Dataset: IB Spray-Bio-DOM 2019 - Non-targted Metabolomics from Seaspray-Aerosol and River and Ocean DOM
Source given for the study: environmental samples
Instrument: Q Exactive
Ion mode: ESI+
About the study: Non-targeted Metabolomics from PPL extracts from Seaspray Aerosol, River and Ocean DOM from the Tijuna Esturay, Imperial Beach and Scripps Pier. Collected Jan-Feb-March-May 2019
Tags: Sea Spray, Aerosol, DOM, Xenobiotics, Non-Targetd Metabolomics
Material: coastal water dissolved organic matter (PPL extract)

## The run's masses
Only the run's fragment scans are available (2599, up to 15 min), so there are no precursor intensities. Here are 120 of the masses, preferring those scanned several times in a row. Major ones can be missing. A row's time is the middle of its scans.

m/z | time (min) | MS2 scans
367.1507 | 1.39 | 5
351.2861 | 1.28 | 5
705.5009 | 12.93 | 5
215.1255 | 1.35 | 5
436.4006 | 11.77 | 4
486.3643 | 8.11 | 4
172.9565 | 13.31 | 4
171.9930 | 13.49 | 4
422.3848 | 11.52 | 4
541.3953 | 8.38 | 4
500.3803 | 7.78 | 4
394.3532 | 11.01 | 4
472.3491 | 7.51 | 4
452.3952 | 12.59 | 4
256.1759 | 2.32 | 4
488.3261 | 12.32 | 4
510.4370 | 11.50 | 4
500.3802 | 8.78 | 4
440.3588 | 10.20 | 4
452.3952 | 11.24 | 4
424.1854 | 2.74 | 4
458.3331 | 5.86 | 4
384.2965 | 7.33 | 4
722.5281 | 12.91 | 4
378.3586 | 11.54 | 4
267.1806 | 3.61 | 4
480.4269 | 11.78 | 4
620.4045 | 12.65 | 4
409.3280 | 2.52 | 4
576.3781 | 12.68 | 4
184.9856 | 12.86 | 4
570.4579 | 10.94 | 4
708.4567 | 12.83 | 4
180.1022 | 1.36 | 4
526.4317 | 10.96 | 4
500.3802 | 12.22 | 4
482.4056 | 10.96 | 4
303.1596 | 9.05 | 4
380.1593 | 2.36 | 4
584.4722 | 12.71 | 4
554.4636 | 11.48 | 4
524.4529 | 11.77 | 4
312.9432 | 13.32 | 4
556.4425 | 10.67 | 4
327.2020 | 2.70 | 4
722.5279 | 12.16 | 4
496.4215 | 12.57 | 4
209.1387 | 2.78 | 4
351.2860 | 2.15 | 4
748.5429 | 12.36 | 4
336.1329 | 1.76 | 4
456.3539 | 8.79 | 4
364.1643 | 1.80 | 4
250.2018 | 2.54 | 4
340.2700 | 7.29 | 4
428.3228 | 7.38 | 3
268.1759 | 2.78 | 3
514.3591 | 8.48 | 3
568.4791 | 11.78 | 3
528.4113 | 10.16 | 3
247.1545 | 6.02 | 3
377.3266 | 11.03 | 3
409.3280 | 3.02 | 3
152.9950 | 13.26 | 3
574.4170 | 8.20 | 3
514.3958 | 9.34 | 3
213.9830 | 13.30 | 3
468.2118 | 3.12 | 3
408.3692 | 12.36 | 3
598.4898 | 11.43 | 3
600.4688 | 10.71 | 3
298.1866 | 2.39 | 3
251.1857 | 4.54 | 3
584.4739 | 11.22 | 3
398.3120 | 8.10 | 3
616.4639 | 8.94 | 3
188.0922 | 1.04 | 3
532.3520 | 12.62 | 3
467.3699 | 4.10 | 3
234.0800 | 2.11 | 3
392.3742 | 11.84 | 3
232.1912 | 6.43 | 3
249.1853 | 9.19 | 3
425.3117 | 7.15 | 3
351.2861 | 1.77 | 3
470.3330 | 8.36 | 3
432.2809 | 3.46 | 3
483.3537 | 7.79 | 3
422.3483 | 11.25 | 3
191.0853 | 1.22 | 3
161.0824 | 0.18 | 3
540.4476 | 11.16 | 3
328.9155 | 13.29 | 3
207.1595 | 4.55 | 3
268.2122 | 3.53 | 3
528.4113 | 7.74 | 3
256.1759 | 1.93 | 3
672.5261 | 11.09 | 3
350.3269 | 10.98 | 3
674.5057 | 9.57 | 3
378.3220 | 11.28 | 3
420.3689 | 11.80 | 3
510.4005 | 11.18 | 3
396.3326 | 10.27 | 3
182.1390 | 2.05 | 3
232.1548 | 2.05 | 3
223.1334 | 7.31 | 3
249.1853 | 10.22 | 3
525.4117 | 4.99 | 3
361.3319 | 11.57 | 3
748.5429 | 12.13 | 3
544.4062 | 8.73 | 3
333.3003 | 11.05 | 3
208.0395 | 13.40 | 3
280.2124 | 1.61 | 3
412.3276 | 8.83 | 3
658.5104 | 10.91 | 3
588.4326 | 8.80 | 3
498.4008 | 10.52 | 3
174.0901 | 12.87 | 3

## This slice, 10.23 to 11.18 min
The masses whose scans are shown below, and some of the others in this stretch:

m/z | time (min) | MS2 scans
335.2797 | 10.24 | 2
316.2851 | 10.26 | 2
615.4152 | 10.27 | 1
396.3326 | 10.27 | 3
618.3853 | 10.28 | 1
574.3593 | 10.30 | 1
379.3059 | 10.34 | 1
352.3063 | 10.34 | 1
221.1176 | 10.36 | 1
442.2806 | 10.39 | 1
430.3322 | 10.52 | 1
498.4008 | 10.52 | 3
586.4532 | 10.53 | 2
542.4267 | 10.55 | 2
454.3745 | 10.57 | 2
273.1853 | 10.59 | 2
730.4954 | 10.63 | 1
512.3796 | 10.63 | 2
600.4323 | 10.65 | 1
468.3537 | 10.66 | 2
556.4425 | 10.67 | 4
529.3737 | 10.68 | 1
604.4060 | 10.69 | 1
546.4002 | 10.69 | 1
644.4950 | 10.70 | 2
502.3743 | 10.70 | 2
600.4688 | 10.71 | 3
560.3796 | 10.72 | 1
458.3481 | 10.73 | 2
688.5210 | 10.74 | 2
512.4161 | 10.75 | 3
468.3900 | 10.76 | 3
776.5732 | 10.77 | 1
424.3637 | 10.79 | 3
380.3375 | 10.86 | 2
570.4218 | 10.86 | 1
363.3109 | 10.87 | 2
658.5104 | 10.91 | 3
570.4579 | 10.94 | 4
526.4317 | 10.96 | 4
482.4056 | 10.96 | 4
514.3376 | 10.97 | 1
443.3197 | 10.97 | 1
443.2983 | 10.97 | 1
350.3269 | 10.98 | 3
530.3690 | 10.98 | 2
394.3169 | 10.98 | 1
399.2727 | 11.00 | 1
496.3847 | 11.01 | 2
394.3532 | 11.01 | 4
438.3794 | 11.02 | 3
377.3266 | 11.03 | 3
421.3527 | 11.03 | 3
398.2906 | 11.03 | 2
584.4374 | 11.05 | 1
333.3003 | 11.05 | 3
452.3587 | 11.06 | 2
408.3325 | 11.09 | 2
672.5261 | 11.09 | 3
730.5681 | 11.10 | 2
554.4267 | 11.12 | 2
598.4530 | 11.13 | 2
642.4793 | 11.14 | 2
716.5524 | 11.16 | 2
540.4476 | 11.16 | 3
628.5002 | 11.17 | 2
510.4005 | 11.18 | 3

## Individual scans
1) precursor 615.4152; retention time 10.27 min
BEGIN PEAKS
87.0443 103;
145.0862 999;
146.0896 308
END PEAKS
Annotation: Fragments with one fitting formula: 145.0862 C7H13O3+, 87.0443 C4H7O2+.

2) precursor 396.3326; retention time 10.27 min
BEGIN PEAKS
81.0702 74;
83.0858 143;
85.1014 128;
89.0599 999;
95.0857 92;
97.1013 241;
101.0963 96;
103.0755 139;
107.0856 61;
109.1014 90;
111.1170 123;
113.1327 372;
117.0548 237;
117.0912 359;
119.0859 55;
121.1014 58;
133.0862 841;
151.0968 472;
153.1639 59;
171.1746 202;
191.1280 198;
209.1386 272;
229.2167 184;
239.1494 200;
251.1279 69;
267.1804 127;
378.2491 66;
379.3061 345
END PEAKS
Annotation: C20H46NO6+; most likely C20H42O6 as [M+NH4]+. No structure assigned. (p = 0.99). Class: Organooxygen compounds.
Ranked candidates for C20H42O6 [M+NH4]+:
CCCCCCCCOCC(C)OCC(C)OCCOCCOCCO (in silico) 0.10
2-[2-[2-[2-(2-decoxyethoxy)ethoxy]ethoxy]ethoxy]ethanol, CCCCCCCCCCOCCOCCOCCOCCOCCO 0.04
not listed 0.86
Peaks:
379.3061: C20H43O6+ (NH3 lost)
267.1804: C12H27O6+
239.1494: C10H23O6+
209.1386: C9H21O5+
191.1280: C9H19O4+
171.1746: C11H23O+
153.1639: C11H21+
151.0968: C6H15O4+
121.1014: C9H13+
119.0859: C9H11+
117.0912: C6H13O2+
117.0548: C5H9O3+
113.1327: C8H17+
111.1170: C8H15+
109.1014: C8H13+
107.0856: C8H11+
103.0755: C5H11O2+
101.0963: C6H13O+
97.1013: C7H13+
95.0857: C7H11+
89.0599: C4H9O2+
85.1014: C6H13+
83.0858: C6H11+
81.0702: C6H9+

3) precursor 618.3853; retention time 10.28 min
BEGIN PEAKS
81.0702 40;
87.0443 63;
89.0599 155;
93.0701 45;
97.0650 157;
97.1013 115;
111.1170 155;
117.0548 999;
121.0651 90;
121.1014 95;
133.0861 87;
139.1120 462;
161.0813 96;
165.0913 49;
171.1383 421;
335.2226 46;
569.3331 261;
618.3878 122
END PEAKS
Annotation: C31H56NO11+; most likely C31H52O11 as [M+NH4]+. No structure assigned. (p = 0.99).
Peaks:
618.3878: C31H56NO11+ (precursor)
569.3331: C30H49O10+
335.2226: C20H31O4+
171.1383: C10H19O2+
165.0913: C10H13O2+
161.0813: C7H13O4+
139.1120: C9H15O+
121.1014: C9H13+
121.0651: C8H9O+
117.0548: C5H9O3+
111.1170: C8H15+
97.1013: C7H13+
97.0650: C6H9O+
93.0701: C7H9+
89.0599: C4H9O2+
87.0443: C4H7O2+
81.0702: C6H9+

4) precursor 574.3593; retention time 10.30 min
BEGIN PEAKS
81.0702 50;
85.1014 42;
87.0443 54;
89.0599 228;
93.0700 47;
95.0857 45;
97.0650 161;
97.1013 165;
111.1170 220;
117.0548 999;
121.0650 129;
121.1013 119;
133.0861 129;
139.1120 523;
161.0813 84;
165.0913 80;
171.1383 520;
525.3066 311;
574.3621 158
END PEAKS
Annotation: C29H52NO10+; most likely C29H48O10 as [M+NH4]+. No structure assigned. (p = 0.99).
Peaks:
574.3621: C29H52NO10+ (precursor)
525.3066: C28H45O9+
171.1383: C10H19O2+
165.0913: C10H13O2+
161.0813: C7H13O4+
139.1120: C9H15O+
121.1013: C9H13+
121.0650: C8H9O+
117.0548: C5H9O3+
111.1170: C8H15+
97.1013: C7H13+
97.0650: C6H9O+
95.0857: C7H11+
93.0700: C7H9+
89.0599: C4H9O2+
87.0443: C4H7O2+
85.1014: C6H13+
81.0702: C6H9+

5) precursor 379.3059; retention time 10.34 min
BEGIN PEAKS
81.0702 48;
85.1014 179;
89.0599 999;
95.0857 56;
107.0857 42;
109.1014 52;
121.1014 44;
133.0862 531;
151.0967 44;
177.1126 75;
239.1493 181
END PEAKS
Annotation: Comes out with scan 2, and the two masses fit one molecule, C20H42O6, as [M+NH4]+ there and [M+H]+ here. Tentatively 2-[2-[2-[2-(2-decoxyethoxy)ethoxy]ethoxy]ethoxy]ethanol, CCCCCCCCCCOCCOCCOCCOCCOCCO or a related isomer (C20H42O6, [M+H]+). (p = 0.62). Class: Organooxygen compounds.
Peaks:
239.1493: C10H23O6+
177.1126: C8H17O4+
151.0967: C6H15O4+
121.1014: C9H13+
109.1014: C8H13+
107.0857: C8H11+
95.0857: C7H11+
89.0599: C4H9O2+
85.1014: C6H13+
81.0702: C6H9+

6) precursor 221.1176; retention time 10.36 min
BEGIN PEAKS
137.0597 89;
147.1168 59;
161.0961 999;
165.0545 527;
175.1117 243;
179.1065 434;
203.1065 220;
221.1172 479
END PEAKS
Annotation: The ion is C13H17O3+. (p = 1.00).
Peaks:
221.1172: C13H17O3+ (precursor)
203.1065: C13H15O2+ (H2O lost)
179.1065: C11H15O2+ (C2H2O lost)
175.1117: C12H15O+ (CH2O2 lost)
165.0545: C9H9O3+ (C4H8 lost)
161.0961: C11H13O+ (C2H4O2 lost)
147.1168: C11H15+ (C2H2O3 lost)
137.0597: C8H9O2+ (C5H8O lost)

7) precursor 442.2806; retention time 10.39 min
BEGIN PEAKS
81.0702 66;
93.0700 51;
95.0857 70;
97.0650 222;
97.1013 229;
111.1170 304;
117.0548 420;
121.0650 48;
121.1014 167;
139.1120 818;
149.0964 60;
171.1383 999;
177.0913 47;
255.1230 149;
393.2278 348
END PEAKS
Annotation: C23H40NO7+; most likely C23H36O7 as [M+NH4]+. No structure assigned. (p = 0.99).
Peaks:
393.2278: C22H33O6+
255.1230: C13H19O5+
177.0913: C11H13O2+
171.1383: C10H19O2+
149.0964: C10H13O+
139.1120: C9H15O+
121.1014: C9H13+
121.0650: C8H9O+
117.0548: C5H9O3+
111.1170: C8H15+
97.1013: C7H13+
97.0650: C6H9O+
95.0857: C7H11+
93.0700: C7H9+
81.0702: C6H9+

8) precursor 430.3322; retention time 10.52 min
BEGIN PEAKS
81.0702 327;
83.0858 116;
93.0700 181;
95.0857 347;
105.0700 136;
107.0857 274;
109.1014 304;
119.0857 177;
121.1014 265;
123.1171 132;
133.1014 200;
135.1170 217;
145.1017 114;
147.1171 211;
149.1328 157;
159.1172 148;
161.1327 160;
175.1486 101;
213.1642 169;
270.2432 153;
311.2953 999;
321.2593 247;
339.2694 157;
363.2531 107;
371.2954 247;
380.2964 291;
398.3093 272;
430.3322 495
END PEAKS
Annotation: Ion formula probably C27H44NO3+. (p = 0.54).
Peaks:
430.3322: C27H44NO3+ (precursor)
380.2964: C26H38NO+
371.2954: C25H39O2+ (C2H5NO lost)
339.2694: C24H35O+ (C3H9NO2 lost)
311.2953: C20H39O2+
270.2432: C16H32NO2+
213.1642: C16H21+
175.1486: C13H19+
161.1327: C12H17+
159.1172: C12H15+
149.1328: C11H17+
147.1171: C11H15+
145.1017: C11H13+
135.1170: C10H15+
123.1171: C9H15+
121.1014: C9H13+
119.0857: C9H11+
109.1014: C8H13+
107.0857: C8H11+
105.0700: C8H9+
95.0857: C7H11+
93.0700: C7H9+
83.0858: C6H11+
81.0702: C6H9+

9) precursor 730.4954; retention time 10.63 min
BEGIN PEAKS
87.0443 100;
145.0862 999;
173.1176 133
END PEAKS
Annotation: Candidate ion formulas, none certain: C35H72NO14+ 0.68. Top candidate: [M+NH4]+ of C35H68O14. Assuming C35H72NO14+: fragment formulas: 173.1176 C9H17O3+, 145.0862 C7H13O3+, 87.0443 C4H7O2+.

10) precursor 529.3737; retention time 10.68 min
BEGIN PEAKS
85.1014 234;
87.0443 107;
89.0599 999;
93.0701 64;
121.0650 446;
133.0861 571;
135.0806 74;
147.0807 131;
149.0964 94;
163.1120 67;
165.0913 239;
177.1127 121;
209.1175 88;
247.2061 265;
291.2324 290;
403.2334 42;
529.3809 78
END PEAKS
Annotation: The ion is C29H53O8+. (p = 0.99).
Peaks:
403.2334: C20H35O8+
291.2324: C19H31O2+
247.2061: C17H27O+
209.1175: C12H17O3+
165.0913: C10H13O2+
163.1120: C11H15O+
149.0964: C10H13O+
147.0807: C10H11O+
135.0806: C9H11O+
121.0650: C8H9O+
93.0701: C7H9+
87.0443: C4H7O2+
85.1014: C6H13+

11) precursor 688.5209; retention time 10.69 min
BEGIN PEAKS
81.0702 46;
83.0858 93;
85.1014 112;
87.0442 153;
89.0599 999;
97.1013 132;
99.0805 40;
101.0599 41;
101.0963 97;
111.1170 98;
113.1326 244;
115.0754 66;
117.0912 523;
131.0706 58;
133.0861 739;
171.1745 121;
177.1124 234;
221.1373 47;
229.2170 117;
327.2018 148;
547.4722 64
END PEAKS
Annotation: C34H74NO12+; most likely C34H70O12 as [M+NH4]+. No structure assigned. (p = 0.96). Class: Organooxygen compounds.
Ranked candidates for C34H70O12 [M+NH4]+:
CCCCCCCCOCC(C)OCC(C)OCC(C)OCC(C)OCCOCCOCCOCCOCCOCCOCCO (in silico) 0.17
not listed 0.83
Peaks:
327.2018: C14H31O8+
229.2170: C14H29O2+
177.1124: C8H17O4+
171.1745: C11H23O+
131.0706: C6H11O3+
117.0912: C6H13O2+
115.0754: C6H11O2+
113.1326: C8H17+
111.1170: C8H15+
101.0963: C6H13O+
101.0599: C5H9O2+
99.0805: C6H11O+
97.1013: C7H13+
89.0599: C4H9O2+
87.0442: C4H7O2+
85.1014: C6H13+
83.0858: C6H11+
81.0702: C6H9+

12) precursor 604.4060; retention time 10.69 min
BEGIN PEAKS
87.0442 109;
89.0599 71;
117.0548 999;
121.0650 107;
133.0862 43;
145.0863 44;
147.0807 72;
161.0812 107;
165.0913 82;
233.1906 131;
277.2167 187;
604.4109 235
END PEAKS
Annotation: C31H58NO10+; most likely C31H54O10 as [M+NH4]+. No structure assigned. (p = 0.97). Class: Benzene and substituted derivatives.
Ranked candidates for C31H54O10 [M+NH4]+:
COC(=O)COCCOCCOCCOCCOCCOCCOCCOc1ccc(C(C)(C)CC(C)(C)C)cc1 (in silico) 0.17
CCCCCCCCc1ccc(OCCOCCOCCOCCOCCOCCOCCOCC(=O)OC)cc1 0.10
not listed 0.73
Peaks:
604.4109: C31H58NO10+ (precursor)
277.2167: C18H29O2+
233.1906: C16H25O+
165.0913: C10H13O2+
161.0812: C7H13O4+
147.0807: C10H11O+
145.0863: C7H13O3+
121.0650: C8H9O+
117.0548: C5H9O3+
89.0599: C4H9O2+
87.0442: C4H7O2+

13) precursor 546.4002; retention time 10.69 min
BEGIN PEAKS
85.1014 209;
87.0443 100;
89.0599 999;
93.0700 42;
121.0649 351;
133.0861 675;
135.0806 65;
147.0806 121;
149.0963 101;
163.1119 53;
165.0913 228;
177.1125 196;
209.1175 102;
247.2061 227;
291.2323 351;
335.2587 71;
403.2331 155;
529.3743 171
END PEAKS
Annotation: Tentatively CCCCCCCCCc1ccc(OCCOCCOCCOCCOCCOCCOCCO)cc1 or a related isomer (C29H52O8, [M+NH4]+). (p = 0.52). Class: Benzene and substituted derivatives.
Ranked candidates for C29H52O8 [M+NH4]+:
CCCCCCCCCc1ccc(OCCOCCOCCOCCOCCOCCOCCO)cc1 0.22
CCCCCCC(C)(C)c1ccc(OCCOCCOCCOCCOCCOCCOCCO)cc1 0.18
not listed 0.60
Peaks:
529.3743: C29H53O8+ (NH3 lost)
403.2331: C20H35O8+
291.2323: C19H31O2+
247.2061: C17H27O+
209.1175: C12H17O3+
165.0913: C10H13O2+
163.1119: C11H15O+
149.0963: C10H13O+
147.0806: C10H11O+
135.0806: C9H11O+
121.0649: C8H9O+
93.0700: C7H9+
87.0443: C4H7O2+
85.1014: C6H13+

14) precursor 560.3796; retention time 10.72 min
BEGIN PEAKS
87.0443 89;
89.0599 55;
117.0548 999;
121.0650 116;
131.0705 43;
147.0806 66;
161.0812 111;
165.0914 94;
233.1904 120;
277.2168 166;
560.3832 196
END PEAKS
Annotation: C29H54NO9+; most likely C29H50O9 as [M+NH4]+. No structure assigned. (p = 0.99). Class: Benzene and substituted derivatives.
Ranked candidates for C29H50O9 [M+NH4]+:
COC(=O)COCCOCCOCCOCCOCCOCCOc1ccc(C(C)(C)CC(C)(C)C)cc1 (in silico) 0.22
CCCCCCCCc1ccc(OCCOCCOCCOCCOCCOCCOCC(=O)OC)cc1 0.04
not listed 0.74
Peaks:
560.3832: C29H54NO9+ (precursor)
277.2168: C18H29O2+
233.1904: C16H25O+
165.0914: C10H13O2+
161.0812: C7H13O4+
147.0806: C10H11O+
131.0705: C6H11O3+
121.0650: C8H9O+
117.0548: C5H9O3+
89.0599: C4H9O2+
87.0443: C4H7O2+

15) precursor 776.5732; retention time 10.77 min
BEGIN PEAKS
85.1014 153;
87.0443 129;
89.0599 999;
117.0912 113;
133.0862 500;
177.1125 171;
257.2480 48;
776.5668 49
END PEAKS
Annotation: C38H82NO14+; most likely C38H78O14 as [M+NH4]+. No structure assigned. (p = 0.91). Class: Organooxygen compounds.
Peaks:
776.5668: C38H82NO14+ (precursor)
257.2480: C16H33O2+
177.1125: C8H17O4+
117.0912: C6H13O2+
89.0599: C4H9O2+
87.0443: C4H7O2+
85.1014: C6H13+

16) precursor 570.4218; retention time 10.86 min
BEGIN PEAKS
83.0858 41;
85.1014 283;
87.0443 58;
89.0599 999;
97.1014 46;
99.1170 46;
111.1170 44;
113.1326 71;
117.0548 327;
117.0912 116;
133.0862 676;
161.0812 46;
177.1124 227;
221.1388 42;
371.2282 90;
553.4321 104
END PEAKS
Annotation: C28H60NO10+; most likely C28H56O10 as [M+NH4]+. No structure assigned. (p = 0.90).
Peaks:
371.2282: C16H35O9+
221.1388: C10H21O5+
177.1124: C8H17O4+
161.0812: C7H13O4+
117.0912: C6H13O2+
117.0548: C5H9O3+
113.1326: C8H17+
111.1170: C8H15+
99.1170: C7H15+
97.1014: C7H13+
89.0599: C4H9O2+
87.0443: C4H7O2+
85.1014: C6H13+
83.0858: C6H11+

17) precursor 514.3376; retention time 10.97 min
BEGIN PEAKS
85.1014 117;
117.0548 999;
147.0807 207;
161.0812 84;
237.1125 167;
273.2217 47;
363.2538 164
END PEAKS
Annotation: C27H48NO8+; most likely C27H44O8 as [M+NH4]+. No structure assigned. (p = 0.96).
Peaks:
363.2538: C22H35O4+
273.2217: C19H29O+
237.1125: C13H17O4+
161.0812: C7H13O4+
147.0807: C10H11O+
117.0548: C5H9O3+
85.1014: C6H13+

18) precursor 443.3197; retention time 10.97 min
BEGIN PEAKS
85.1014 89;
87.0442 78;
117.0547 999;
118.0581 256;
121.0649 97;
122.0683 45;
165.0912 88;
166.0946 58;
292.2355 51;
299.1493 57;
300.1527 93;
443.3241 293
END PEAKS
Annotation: Ion formula probably C24H44NO6+. The selected precursor is its M+1 isotope peak. (p = 0.60)

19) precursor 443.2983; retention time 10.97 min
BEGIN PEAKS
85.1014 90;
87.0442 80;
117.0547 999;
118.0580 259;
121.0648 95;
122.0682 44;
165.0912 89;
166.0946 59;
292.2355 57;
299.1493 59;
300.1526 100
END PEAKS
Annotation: C22H44NaO7+; most likely C22H44O7 as [M+Na]+. No structure assigned. Another ion of the same compound would help confirm this. (p = 0.91).
Peaks:
165.0912: C10H13O2+
121.0648: C8H9O+
117.0547: C5H9O3+
87.0442: C4H7O2+
85.1014: C6H13+

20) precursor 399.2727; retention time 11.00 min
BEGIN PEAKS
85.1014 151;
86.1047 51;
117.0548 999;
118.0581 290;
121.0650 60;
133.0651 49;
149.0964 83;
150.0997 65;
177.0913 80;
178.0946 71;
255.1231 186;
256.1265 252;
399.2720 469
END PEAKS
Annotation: C20H40NaO6+; most likely C20H40O6 as [M+Na]+. No structure assigned. Another ion of the same compound would help confirm this. (p = 0.91).
Peaks:
399.2720: C20H40NaO6+ (precursor)
177.0913: C11H13O2+
149.0964: C10H13O+
133.0651: C9H9O+
121.0650: C8H9O+
117.0548: C5H9O3+
85.1014: C6H13+

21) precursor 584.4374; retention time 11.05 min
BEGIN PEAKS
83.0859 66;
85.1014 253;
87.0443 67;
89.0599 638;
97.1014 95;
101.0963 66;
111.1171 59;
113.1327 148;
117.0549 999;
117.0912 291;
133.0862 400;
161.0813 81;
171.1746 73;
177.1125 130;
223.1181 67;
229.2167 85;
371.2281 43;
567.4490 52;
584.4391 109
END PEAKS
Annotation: C29H62NO10+; most likely C29H58O10 as [M+NH4]+. No structure assigned. (p = 0.99).
Ranked candidates for C29H58O10 [M+NH4]+:
CCCCCCCCCCCCOCCOCCOCCOCCOCCOCCOCCOCC(=O)OC 0.18
CCCCCCCCCCOCCOCCOCCOCCOCCOCCOCCOCCC(=O)OCC 0.14
not listed 0.68
Peaks:
584.4391: C29H62NO10+ (precursor)
371.2281: C16H35O9+
229.2167: C14H29O2+
223.1181: C9H19O6+
177.1125: C8H17O4+
171.1746: C11H23O+
161.0813: C7H13O4+
117.0912: C6H13O2+
117.0549: C5H9O3+
113.1327: C8H17+
111.1171: C8H15+
101.0963: C6H13O+
97.1014: C7H13+
89.0599: C4H9O2+
87.0443: C4H7O2+
85.1014: C6H13+
83.0859: C6H11+

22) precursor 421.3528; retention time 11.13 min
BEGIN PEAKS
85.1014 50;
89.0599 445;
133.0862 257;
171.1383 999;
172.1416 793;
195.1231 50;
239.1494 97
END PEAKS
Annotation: C23H49O6+; most likely C23H48O6 as [M+H]+. No structure assigned. (p = 0.75).
Ranked candidates for C23H48O6 [M+H]+:
2-[2-[2-[2-(2-tridecoxyethoxy)ethoxy]ethoxy]ethoxy]ethanol, CCCCCCCCCCCCCOCCOCCOCCOCCOCCO 0.26
not listed 0.74
Peaks:
239.1494: C10H23O6+
195.1231: C8H19O5+
171.1383: C10H19O2+
85.1014: C6H13+

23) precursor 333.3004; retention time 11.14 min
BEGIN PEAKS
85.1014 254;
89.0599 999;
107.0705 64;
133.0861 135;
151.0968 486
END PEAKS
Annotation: Tentatively 2-[2-(2-tridecoxyethoxy)ethoxy]ethanol, CCCCCCCCCCCCCOCCOCCOCCO or a related isomer (C19H40O4, [M+H]+). (p = 0.62). Class: Organooxygen compounds.
Peaks:
151.0968: C6H15O4+
107.0705: C4H11O3+
85.1014: C6H13+

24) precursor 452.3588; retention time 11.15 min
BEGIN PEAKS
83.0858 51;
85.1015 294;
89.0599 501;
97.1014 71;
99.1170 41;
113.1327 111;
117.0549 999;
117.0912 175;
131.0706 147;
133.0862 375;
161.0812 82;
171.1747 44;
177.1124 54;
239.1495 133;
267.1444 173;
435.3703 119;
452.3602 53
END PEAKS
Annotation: C23H50NO7+; most likely C23H46O7 as [M+NH4]+. No structure assigned. (p = 0.83). Class: Carboxylic acids and derivatives.
Ranked candidates for C23H46O7 [M+NH4]+:
CCCCCCCCCCCCOCCOCCOCCOCCOCC(=O)OC 0.09
CCCCCCCCCCOCCOCCOCCOCCOCCC(=O)OCC 0.06
CCCCCCCCCCCCOCCOCCOCCOCCOCCC(=O)O 0.04
not listed 0.81
Peaks:
452.3602: C23H50NO7+ (precursor)
267.1444: C11H23O7+
239.1495: C10H23O6+
177.1124: C8H17O4+
171.1747: C11H23O+
161.0812: C7H13O4+
131.0706: C6H11O3+
117.0912: C6H13O2+
117.0549: C5H9O3+
113.1327: C8H17+
99.1170: C7H15+
97.1014: C7H13+
89.0599: C4H9O2+
85.1015: C6H13+
83.0858: C6H11+

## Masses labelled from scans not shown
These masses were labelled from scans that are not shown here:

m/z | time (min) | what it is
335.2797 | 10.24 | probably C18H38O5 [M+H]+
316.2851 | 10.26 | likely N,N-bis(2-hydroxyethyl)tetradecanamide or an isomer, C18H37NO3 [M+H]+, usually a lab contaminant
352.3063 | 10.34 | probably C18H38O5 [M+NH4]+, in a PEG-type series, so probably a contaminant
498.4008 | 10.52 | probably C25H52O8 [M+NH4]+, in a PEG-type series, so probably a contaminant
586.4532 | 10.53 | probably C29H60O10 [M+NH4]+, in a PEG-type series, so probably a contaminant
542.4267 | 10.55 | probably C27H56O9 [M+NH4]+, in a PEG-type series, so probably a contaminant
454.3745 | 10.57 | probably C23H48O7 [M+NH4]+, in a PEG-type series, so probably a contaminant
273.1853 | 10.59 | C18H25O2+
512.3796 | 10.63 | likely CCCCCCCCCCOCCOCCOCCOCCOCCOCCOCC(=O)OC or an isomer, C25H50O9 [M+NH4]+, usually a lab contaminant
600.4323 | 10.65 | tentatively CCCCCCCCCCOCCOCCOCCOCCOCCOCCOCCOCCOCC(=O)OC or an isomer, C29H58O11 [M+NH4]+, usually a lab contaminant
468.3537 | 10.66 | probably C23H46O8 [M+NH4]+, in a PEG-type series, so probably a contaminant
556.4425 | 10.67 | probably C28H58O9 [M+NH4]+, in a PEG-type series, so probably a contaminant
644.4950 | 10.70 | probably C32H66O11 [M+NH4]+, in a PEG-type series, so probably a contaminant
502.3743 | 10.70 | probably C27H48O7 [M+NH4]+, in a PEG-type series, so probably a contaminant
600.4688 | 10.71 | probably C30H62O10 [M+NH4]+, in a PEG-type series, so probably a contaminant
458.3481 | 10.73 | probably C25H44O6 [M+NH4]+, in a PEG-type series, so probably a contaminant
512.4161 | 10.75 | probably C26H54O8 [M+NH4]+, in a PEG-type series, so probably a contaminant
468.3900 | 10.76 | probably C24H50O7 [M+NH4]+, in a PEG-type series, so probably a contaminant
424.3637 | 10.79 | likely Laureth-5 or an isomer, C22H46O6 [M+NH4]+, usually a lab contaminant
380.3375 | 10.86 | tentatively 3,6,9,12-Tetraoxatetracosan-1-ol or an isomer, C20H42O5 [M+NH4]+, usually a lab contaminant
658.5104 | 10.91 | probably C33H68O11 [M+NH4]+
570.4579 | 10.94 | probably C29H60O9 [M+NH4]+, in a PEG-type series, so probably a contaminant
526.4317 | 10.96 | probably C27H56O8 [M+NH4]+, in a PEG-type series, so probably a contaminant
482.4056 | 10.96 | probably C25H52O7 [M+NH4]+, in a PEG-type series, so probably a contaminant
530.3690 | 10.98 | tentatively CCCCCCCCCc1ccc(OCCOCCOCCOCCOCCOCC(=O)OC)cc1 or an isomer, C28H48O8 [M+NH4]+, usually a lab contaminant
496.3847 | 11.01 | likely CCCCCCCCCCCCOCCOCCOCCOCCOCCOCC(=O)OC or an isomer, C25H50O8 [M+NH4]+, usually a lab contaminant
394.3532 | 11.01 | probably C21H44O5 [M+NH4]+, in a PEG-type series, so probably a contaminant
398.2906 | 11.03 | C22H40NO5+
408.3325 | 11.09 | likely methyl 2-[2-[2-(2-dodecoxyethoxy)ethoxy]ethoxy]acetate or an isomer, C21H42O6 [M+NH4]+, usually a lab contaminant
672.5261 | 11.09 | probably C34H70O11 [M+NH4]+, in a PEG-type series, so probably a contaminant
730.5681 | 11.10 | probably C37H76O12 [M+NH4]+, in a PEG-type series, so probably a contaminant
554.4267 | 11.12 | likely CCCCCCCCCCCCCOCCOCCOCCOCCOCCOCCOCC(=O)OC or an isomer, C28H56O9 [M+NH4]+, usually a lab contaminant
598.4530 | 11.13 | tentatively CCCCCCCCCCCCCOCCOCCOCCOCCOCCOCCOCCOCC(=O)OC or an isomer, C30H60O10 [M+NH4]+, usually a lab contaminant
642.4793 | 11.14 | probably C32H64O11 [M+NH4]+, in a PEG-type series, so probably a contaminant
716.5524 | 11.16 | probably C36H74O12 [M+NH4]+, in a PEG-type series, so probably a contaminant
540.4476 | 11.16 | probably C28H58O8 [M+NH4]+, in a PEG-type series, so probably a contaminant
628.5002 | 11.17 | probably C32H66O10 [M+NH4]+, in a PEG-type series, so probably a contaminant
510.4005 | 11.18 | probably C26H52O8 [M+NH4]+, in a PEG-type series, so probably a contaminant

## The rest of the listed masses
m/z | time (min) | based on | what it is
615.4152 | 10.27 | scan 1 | unassigned
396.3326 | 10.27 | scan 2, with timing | probably [M+NH4]+ of the molecule that gives 379.3059 (C20H42O6), usually a lab contaminant
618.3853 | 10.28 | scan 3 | probably C31H52O11 [M+NH4]+
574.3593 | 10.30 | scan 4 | probably C29H48O10 [M+NH4]+
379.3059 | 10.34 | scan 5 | tentatively 2-[2-[2-[2-(2-decoxyethoxy)ethoxy]ethoxy]ethoxy]ethanol or an isomer, C20H42O6 [M+H]+, usually a lab contaminant
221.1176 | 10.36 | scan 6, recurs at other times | C13H17O3+ (perhaps background, or a peak's tail)
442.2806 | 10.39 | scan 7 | probably C23H36O7 [M+NH4]+
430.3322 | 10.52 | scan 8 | tentatively C27H44NO3+
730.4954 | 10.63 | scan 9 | unassigned
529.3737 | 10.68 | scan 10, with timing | probably [M+H]+ of the molecule that gives 546.4002 (tentatively CCCCCCCCCc1ccc(OCCOCCOCCOCCOCCOCCOCCO)cc1 or an isomer), usually a lab contaminant
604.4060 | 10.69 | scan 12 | probably C31H54O10 [M+NH4]+, in a PEG-type series, so probably a contaminant
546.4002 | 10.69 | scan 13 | tentatively CCCCCCCCCc1ccc(OCCOCCOCCOCCOCCOCCOCCO)cc1 or an isomer, C29H52O8 [M+NH4]+, usually a lab contaminant
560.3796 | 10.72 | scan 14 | probably C29H50O9 [M+NH4]+, in a PEG-type series, so probably a contaminant
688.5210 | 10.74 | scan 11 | probably C34H70O12 [M+NH4]+, in a PEG-type series, so probably a contaminant
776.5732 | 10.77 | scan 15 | probably C38H78O14 [M+NH4]+, in a PEG-type series, so probably a contaminant
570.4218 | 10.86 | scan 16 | probably C28H56O10 [M+NH4]+, in a PEG-type series, so probably a contaminant
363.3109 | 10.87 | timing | probably [M+H]+ of the molecule that gives 380.3375 (tentatively 3,6,9,12-Tetraoxatetracosan-1-ol or an isomer), usually a lab contaminant
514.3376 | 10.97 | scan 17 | probably C27H44O8 [M+NH4]+
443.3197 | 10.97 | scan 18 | perhaps an isotope peak of C24H44NO6+
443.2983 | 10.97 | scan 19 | probably C22H44O7 [M+Na]+
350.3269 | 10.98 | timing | probably [M+NH4]+ of the molecule that gives 333.3003 (tentatively 2-[2-(2-tridecoxyethoxy)ethoxy]ethanol or an isomer), usually a lab contaminant
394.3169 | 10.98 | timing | probably [M+NH4]+ of the molecule that gives 399.2727 (C20H40O6)
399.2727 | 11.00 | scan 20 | probably C20H40O6 [M+Na]+
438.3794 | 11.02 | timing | probably [M+NH4]+ of the molecule that gives 421.3527 (C23H48O6)
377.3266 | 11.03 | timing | probably [M+H]+ of the molecule that gives 394.3532 (C21H44O5), in a PEG-type series, so probably a contaminant
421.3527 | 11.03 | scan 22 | probably C23H48O6 [M+H]+
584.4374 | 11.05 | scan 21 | probably C29H58O10 [M+NH4]+, in a PEG-type series, so probably a contaminant
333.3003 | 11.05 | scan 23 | tentatively 2-[2-(2-tridecoxyethoxy)ethoxy]ethanol or an isomer, C19H40O4 [M+H]+, usually a lab contaminant
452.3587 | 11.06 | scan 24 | probably C23H46O7 [M+NH4]+, in a PEG-type series, so probably a contaminant

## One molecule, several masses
- At 10.34 min, 2 masses probably come from one molecule, tentatively 2-[2-[2-[2-(2-decoxyethoxy)ethoxy]ethoxy]ethoxy]ethanol or an isomer (C20H42O6), usually a lab contaminant: 379.3059 [M+H]+ and 396.3326 [M+NH4]+.
- At 10.69 min, 2 masses probably come from one molecule, tentatively CCCCCCCCCc1ccc(OCCOCCOCCOCCOCCOCCOCCO)cc1 or an isomer (C29H52O8), usually a lab contaminant: 546.4002 [M+NH4]+ and 529.3737 [M+H]+.
- At 10.86 min, 2 masses probably come from one molecule, tentatively 3,6,9,12-Tetraoxatetracosan-1-ol or an isomer (C20H42O5), usually a lab contaminant: 380.3375 [M+NH4]+ and 363.3109 [M+H]+.
- At 11.00 min, 2 masses probably come from one molecule, C20H40O6: 399.2727 [M+Na]+ and 394.3169 [M+NH4]+.
- At 11.01 min, 2 masses probably come from one molecule, C21H44O5, in a PEG-type series, so probably a contaminant: 394.3532 [M+NH4]+ and 377.3266 [M+H]+.
- At 11.03 min, 2 masses probably come from one molecule, C23H48O6: 421.3527 [M+H]+ and 438.3794 [M+NH4]+.
- At 11.05 min, 2 masses probably come from one molecule, tentatively 2-[2-(2-tridecoxyethoxy)ethoxy]ethanol or an isomer (C19H40O4), usually a lab contaminant: 333.3003 [M+H]+ and 350.3269 [M+NH4]+.